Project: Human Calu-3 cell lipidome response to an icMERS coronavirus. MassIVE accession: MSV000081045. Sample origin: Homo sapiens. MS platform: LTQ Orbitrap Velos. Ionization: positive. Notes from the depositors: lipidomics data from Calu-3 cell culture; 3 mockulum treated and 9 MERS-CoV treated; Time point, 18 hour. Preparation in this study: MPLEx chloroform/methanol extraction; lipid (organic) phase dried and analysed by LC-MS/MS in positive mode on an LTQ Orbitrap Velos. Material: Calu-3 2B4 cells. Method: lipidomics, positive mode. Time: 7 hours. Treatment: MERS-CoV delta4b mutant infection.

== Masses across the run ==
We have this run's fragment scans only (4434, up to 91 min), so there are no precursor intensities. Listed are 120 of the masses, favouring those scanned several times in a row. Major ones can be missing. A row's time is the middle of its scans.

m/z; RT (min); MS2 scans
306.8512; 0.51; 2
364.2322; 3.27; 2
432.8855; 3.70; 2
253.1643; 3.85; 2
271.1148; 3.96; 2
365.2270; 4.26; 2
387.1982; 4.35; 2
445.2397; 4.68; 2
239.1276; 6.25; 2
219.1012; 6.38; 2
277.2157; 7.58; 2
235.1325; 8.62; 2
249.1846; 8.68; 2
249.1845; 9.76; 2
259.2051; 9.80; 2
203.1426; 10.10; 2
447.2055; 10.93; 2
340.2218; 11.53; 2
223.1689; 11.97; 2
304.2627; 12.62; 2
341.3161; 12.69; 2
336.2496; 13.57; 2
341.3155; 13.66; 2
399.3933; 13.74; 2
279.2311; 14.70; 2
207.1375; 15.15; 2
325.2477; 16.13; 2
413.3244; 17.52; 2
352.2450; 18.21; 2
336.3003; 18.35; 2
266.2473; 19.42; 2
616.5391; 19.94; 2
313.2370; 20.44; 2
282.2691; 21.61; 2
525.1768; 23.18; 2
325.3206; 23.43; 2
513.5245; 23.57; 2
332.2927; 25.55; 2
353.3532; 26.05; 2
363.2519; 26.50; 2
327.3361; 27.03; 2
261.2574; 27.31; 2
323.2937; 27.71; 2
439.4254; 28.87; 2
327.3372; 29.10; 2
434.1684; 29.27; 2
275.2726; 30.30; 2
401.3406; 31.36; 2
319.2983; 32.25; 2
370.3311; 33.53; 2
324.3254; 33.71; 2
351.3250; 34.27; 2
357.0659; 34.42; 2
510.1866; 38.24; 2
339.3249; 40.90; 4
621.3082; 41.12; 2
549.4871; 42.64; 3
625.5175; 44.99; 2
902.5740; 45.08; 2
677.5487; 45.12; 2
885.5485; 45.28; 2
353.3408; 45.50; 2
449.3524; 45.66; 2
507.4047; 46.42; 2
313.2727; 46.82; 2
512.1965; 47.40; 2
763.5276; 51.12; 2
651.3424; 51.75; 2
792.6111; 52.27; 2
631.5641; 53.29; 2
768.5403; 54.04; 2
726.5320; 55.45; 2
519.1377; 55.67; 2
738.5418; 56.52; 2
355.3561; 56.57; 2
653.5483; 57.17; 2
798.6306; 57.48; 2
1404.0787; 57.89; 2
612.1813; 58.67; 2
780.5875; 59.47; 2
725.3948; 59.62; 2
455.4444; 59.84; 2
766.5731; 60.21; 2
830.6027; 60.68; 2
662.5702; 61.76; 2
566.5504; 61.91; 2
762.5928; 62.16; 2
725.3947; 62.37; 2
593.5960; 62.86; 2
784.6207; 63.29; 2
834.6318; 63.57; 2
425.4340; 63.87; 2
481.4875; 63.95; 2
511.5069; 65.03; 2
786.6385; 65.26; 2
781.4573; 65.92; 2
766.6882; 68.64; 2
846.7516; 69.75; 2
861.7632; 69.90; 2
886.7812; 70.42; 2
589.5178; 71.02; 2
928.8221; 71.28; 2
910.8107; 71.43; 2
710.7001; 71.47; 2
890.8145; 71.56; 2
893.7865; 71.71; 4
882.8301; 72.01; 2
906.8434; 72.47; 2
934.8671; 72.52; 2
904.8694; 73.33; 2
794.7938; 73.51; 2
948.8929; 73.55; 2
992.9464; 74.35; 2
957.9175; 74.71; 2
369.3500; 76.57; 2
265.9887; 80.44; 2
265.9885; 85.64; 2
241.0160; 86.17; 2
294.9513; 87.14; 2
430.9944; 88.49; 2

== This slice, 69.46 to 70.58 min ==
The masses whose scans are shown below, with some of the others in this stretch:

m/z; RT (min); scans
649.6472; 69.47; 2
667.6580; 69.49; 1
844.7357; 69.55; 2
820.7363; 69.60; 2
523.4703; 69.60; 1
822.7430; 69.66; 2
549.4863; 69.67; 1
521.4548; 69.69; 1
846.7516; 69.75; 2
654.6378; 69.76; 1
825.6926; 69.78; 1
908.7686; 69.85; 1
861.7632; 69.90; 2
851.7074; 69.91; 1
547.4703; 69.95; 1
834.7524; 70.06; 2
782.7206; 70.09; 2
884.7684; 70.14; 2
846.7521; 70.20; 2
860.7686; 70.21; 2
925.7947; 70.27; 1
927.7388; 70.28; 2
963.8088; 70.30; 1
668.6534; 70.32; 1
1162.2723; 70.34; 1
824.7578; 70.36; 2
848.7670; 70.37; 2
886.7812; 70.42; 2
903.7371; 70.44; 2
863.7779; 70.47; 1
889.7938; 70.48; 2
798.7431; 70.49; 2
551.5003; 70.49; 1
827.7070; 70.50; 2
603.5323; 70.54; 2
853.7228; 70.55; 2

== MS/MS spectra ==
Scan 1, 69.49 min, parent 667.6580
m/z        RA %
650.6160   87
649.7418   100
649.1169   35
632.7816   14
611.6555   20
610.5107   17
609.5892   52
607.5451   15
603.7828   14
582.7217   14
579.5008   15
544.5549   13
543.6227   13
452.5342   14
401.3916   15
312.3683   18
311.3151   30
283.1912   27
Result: Ion formula probably C43H87O4+. A better scan would help confirm this.

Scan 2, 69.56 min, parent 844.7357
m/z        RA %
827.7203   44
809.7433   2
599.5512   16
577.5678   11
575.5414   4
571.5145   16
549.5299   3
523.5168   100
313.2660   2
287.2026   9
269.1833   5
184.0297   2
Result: Ion formula C53H98NO6+; adduct and structure open. A better scan would help confirm this.

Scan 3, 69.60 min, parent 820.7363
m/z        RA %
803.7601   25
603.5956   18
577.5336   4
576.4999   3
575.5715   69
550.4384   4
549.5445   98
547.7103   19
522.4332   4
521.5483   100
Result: Ion formula C51H98NO6+; adduct and structure open. A better scan would help confirm this.

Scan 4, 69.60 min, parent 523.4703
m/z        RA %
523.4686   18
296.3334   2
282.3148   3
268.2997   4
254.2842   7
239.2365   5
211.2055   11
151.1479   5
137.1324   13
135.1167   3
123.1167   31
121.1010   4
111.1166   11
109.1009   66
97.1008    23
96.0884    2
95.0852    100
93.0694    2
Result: Ion formula probably C33H63O4+.
Peak assignments: 95.0852: C7H11+; 97.1008: C7H13+; 109.1009: C8H13+; 111.1166: C8H15+; 121.1010: C9H13+; 123.1167: C9H15+; 137.1324: C10H17+; 151.1479: C11H19+; 211.2055: C14H27O+; 239.2365: C16H31O+; 523.4686: C33H63O4+ (precursor)

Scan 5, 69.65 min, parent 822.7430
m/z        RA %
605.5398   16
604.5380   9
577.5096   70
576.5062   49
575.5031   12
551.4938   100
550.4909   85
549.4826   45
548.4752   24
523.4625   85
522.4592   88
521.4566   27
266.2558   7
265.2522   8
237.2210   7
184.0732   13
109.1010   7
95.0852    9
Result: Ion formula probably C51H98NO6+. The selected precursor is its M+2 isotope peak.

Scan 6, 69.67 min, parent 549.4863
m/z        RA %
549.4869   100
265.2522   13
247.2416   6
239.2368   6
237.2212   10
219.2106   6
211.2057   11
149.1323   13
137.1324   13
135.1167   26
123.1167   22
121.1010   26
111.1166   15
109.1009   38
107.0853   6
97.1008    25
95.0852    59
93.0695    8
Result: Ion formula C35H65O4+; adduct and structure open. Estimated probability 0.99. Likely class: Glycerolipids.
Peak assignments: 93.0695: C7H9+; 95.0852: C7H11+; 97.1008: C7H13+; 107.0853: C8H11+; 109.1009: C8H13+; 111.1166: C8H15+; 121.1010: C9H13+; 123.1167: C9H15+; 135.1167: C10H15+; 137.1324: C10H17+; 149.1323: C11H17+; 211.2057: C14H27O+; 219.2106: C16H27+; 237.2212: C16H29O+; 239.2368: C16H31O+; 247.2416: C18H31+; 265.2522: C18H33O+; 549.4869: C35H65O4+ (precursor)

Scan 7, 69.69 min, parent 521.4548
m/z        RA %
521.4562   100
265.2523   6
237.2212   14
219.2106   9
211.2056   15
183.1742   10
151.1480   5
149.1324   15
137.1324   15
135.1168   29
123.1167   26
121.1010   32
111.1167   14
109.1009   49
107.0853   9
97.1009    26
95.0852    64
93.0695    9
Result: Ion formula C33H61O4+; adduct and structure open. Estimated probability 1.00. Likely class: Glycerolipids.
Peak assignments: 93.0695: C7H9+; 95.0852: C7H11+; 97.1009: C7H13+; 107.0853: C8H11+; 109.1009: C8H13+; 111.1167: C8H15+; 121.1010: C9H13+; 123.1167: C9H15+; 135.1168: C10H15+; 137.1324: C10H17+; 149.1324: C11H17+; 151.1480: C11H19+; 183.1742: C12H23O+; 211.2056: C14H27O+; 219.2106: C16H27+; 237.2212: C16H29O+; 265.2523: C18H33O+; 521.4562: C33H61O4+ (precursor)

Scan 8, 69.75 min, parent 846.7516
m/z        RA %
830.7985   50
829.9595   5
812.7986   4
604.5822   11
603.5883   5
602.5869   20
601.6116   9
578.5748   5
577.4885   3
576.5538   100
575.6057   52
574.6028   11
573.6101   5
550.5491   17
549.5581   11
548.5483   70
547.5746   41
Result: Ion formula probably C53H100NO6+. A better scan would help confirm this.

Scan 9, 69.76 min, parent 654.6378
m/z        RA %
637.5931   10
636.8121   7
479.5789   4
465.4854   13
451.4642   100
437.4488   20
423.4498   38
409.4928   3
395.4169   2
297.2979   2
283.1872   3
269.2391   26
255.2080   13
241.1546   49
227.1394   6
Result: Ion formula C41H84NO4+; adduct and structure open. A better scan would help confirm this. Much of the strong signal is not assigned to this ion.

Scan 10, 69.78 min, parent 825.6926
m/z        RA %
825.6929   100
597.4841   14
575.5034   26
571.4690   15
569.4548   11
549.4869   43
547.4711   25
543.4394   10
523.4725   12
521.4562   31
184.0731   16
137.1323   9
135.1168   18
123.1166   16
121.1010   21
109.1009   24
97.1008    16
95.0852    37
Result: By mass alone: 137.1323 C10H17+, 135.1168 C10H15+, 123.1166 C9H15+, 121.1010 C9H13+, 109.1009 C8H13+, 97.1008 C7H13+, 95.0852 C7H11+. No confident formula. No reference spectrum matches.

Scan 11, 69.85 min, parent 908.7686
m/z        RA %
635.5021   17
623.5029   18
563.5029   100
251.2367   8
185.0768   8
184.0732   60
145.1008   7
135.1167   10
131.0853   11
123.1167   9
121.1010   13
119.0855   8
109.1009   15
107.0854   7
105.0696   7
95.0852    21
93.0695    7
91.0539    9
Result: Lipid: TG 55:7 (C58H98O6, [M+NH4]+). Only the total of carbons and double bonds is known.
Peak assignments: 91.0539: C7H7+; 93.0695: C7H9+; 95.0852: C7H11+; 105.0696: C8H9+; 107.0854: C8H11+; 109.1009: C8H13+; 119.0855: C9H11+; 121.1010: C9H13+; 123.1167: C9H15+; 131.0853: C10H11+; 135.1167: C10H15+; 145.1008: C11H13+; 251.2367: C17H31O+; 563.5029: C36H67O4+; 623.5029: C41H67O4+; 635.5021: C42H67O4+

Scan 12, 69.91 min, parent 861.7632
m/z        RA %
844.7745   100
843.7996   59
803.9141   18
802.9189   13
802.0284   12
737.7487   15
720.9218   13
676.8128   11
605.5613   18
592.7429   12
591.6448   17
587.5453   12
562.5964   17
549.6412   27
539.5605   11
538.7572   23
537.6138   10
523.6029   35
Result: Ion formula probably C53H101N2O6+. Another ion of the same compound would help confirm this.

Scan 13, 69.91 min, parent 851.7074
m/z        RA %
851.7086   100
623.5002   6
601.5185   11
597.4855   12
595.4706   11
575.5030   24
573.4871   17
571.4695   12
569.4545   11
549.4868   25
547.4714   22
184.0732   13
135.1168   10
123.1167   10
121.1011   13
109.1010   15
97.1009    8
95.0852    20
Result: By mass alone: 135.1168 C10H15+, 123.1167 C9H15+, 121.1011 C9H13+, 109.1010 C8H13+, 97.1009 C7H13+, 95.0852 C7H11+. No confident formula. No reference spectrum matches.

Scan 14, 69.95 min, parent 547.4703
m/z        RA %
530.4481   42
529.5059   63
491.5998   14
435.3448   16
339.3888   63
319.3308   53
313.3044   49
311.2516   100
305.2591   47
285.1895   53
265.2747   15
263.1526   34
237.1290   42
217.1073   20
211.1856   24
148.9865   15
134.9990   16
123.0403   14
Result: Ion formula C35H63O4+; adduct and structure open. A better scan would help confirm this.

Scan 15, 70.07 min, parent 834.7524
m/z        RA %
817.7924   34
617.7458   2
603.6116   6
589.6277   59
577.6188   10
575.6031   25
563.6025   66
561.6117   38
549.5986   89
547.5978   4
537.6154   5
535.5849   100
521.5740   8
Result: Ion formula probably C52H100NO6+. A better scan would help confirm this.

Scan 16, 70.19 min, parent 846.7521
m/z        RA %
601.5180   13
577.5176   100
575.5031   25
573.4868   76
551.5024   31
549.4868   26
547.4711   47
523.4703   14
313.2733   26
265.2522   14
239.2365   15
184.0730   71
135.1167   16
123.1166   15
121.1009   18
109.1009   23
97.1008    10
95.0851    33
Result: [M+NH4]+ of TG 50:3, C53H96O6 (rule-based lipid annotation).
Peak assignments: 95.0851: C7H11+; 97.1008: C7H13+; 109.1009: C8H13+; 121.1009: C9H13+; 123.1166: C9H15+; 135.1167: C10H15+; 239.2365: C16H31O+; 265.2522: C18H33O+; 313.2733: C19H37O3+; 523.4703: C33H63O4+; 547.4711: C35H63O4+; 549.4868: C35H65O4+; 551.5024: C35H67O4+; 573.4868: C37H65O4+; 575.5031: C37H67O4+; 577.5176: C37H69O4+; 601.5180: C39H69O4+

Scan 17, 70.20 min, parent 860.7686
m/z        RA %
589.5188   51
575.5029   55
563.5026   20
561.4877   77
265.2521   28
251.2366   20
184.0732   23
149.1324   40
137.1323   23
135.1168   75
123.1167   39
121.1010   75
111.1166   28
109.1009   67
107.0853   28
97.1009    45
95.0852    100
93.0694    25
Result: Lipid: TG 51:3 (C54H98O6, [M+NH4]+).
Peak assignments: 93.0694: C7H9+; 95.0852: C7H11+; 97.1009: C7H13+; 107.0853: C8H11+; 109.1009: C8H13+; 111.1166: C8H15+; 121.1010: C9H13+; 123.1167: C9H15+; 135.1168: C10H15+; 137.1323: C10H17+; 149.1324: C11H17+; 251.2366: C17H31O+; 265.2521: C18H33O+; 561.4877: C36H65O4+; 563.5026: C36H67O4+; 575.5029: C37H67O4+; 589.5188: C38H69O4+

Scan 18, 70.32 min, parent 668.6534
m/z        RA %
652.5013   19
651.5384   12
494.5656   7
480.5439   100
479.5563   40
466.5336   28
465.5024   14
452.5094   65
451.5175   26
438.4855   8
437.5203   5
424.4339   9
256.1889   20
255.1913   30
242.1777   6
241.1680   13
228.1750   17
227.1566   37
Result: Ion formula probably C42H86NO4+.

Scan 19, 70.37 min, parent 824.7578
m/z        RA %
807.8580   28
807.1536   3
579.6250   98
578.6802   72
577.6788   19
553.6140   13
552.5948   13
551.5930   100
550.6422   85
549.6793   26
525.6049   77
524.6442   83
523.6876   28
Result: Ion formula probably C51H100NO6+. The selected precursor is its M+2 isotope peak.

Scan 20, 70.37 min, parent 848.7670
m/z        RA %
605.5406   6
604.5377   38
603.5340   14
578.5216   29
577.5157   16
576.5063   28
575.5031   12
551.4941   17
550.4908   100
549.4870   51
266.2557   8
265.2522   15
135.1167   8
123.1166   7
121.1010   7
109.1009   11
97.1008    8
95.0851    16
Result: Level 3: TG 50:2 | C53H98O6 | [M+NH4]+. Sum composition; the individual chains are not resolved.
Peak assignments: 95.0851: C7H11+; 97.1008: C7H13+; 109.1009: C8H13+; 121.1010: C9H13+; 123.1166: C9H15+; 135.1167: C10H15+; 265.2522: C18H33O+; 549.4870: C35H65O4+; 575.5031: C37H67O4+; 603.5340: C39H71O4+

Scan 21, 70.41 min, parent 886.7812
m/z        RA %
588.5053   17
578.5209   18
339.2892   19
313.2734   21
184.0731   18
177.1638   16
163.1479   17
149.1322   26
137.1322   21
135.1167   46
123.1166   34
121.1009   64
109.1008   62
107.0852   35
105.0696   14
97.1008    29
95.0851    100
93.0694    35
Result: Ion formula probably C56H104NO6+.
Peak assignments: 93.0694: C7H9+; 95.0851: C7H11+; 97.1008: C7H13+; 105.0696: C8H9+; 107.0852: C8H11+; 109.1008: C8H13+; 121.1009: C9H13+; 123.1166: C9H15+; 135.1167: C10H15+; 137.1322: C10H17+; 149.1322: C11H17+; 163.1479: C12H19+; 177.1638: C13H21+; 313.2734: C19H37O3+; 339.2892: C21H39O3+

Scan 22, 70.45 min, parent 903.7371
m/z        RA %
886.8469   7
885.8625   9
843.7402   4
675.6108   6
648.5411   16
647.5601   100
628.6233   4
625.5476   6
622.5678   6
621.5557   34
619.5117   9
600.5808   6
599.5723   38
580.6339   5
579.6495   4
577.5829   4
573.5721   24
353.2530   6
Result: Likely formula C57H100O6 ([M+Na]+, ion C57H100NaO6+). A better scan would help confirm this. Estimated probability 0.90.
Peak assignments: 599.5723: C39H76NaO2+; 621.5557: C41H74NaO2+

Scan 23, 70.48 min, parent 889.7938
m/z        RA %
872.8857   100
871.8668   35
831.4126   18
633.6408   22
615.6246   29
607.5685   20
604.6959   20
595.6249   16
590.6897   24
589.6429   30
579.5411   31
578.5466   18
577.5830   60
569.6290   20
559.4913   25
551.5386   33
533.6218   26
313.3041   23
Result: Ion formula probably C55H105N2O6+. Another ion of the same compound would help confirm this.

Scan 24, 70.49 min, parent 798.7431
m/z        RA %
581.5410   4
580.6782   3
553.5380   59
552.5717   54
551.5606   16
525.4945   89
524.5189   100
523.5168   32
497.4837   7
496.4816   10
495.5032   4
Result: Ion formula probably C49H98NO6+. The selected precursor is its M+2 isotope peak.

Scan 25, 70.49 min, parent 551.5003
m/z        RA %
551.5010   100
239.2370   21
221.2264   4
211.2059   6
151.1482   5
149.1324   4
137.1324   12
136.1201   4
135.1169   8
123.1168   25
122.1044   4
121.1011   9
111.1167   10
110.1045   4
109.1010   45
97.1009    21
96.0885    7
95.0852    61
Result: Ion formula probably C35H67O4+. A better scan would help confirm this. Estimated probability 0.78.
Peak assignments: 95.0852: C7H11+; 97.1009: C7H13+; 109.1010: C8H13+; 111.1167: C8H15+; 121.1011: C9H13+; 123.1168: C9H15+; 135.1169: C10H15+; 137.1324: C10H17+; 149.1324: C11H17+; 151.1482: C11H19+; 211.2059: C14H27O+; 221.2264: C16H29+; 239.2370: C16H31O+; 551.5010: C35H67O4+ (precursor)

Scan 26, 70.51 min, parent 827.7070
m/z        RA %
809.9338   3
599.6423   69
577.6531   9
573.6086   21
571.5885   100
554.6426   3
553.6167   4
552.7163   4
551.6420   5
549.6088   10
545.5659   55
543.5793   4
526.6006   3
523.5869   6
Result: Ion formula C51H96NaO6+; adduct and structure open. A better scan would help confirm this.

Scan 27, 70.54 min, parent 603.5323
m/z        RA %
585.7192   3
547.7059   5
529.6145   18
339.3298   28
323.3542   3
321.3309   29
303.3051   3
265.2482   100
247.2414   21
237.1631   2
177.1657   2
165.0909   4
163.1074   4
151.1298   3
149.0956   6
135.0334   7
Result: Ion formula C39H71O4+; adduct and structure open. A better scan would help confirm this.

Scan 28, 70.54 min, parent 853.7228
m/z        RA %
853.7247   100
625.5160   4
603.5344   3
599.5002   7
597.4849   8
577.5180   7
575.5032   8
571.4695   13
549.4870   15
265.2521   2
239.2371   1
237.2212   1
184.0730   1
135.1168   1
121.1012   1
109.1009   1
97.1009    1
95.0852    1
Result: Ion formula probably C53H98NaO6+.
Peak assignments: 95.0852: C7H11+; 97.1009: C7H13+; 109.1009: C8H13+; 121.1012: C9H13+; 135.1168: C10H15+; 237.2212: C16H29O+; 239.2371: C16H31O+; 265.2521: C18H33O+; 575.5032: C37H67O4+; 597.4849: C37H66NaO4+; 603.5344: C39H71O4+; 625.5160: C39H70NaO4+; 853.7247: C53H98NaO6+ (precursor)

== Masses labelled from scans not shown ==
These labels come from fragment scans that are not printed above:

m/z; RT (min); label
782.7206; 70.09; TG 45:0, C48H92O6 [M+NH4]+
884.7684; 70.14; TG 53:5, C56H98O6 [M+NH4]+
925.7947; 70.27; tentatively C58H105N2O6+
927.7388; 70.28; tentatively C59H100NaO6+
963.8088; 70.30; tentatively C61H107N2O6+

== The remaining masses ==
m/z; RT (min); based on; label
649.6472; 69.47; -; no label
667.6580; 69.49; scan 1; tentatively C43H87O4+
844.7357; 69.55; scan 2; probably C53H98NO6+
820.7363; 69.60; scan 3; probably C51H98NO6+
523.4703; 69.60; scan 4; tentatively C33H63O4+
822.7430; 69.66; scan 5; perhaps an isotope peak of C51H98NO6+
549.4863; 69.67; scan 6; C35H65O4+
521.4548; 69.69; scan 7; C33H61O4+
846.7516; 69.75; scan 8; tentatively C53H100NO6+
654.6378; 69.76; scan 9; probably C41H84NO4+ (the spectrum may be mixed)
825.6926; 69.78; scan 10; no label
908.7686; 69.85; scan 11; TG 55:7, C58H98O6 [M+NH4]+
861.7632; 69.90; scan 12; tentatively C53H101N2O6+
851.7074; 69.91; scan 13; no label
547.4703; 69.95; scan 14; probably C35H63O4+
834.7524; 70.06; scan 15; tentatively C52H100NO6+
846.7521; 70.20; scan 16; TG 50:3, C53H96O6 [M+NH4]+
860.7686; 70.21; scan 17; TG 51:3, C54H98O6 [M+NH4]+
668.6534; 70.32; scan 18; tentatively C42H86NO4+
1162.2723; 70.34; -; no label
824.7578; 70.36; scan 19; perhaps an isotope peak of C51H100NO6+
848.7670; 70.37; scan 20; TG 50:2, C53H98O6 [M+NH4]+
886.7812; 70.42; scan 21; tentatively C56H104NO6+
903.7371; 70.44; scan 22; probably C57H100O6 [M+Na]+
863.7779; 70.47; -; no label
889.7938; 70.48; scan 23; tentatively C55H105N2O6+
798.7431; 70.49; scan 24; perhaps an isotope peak of C49H98NO6+
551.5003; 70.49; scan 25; tentatively C35H67O4+
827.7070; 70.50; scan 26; probably C51H96NaO6+
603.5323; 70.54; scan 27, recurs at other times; probably C39H71O4+ (perhaps background, or a peak's tail)
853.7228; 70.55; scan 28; tentatively C53H98NaO6+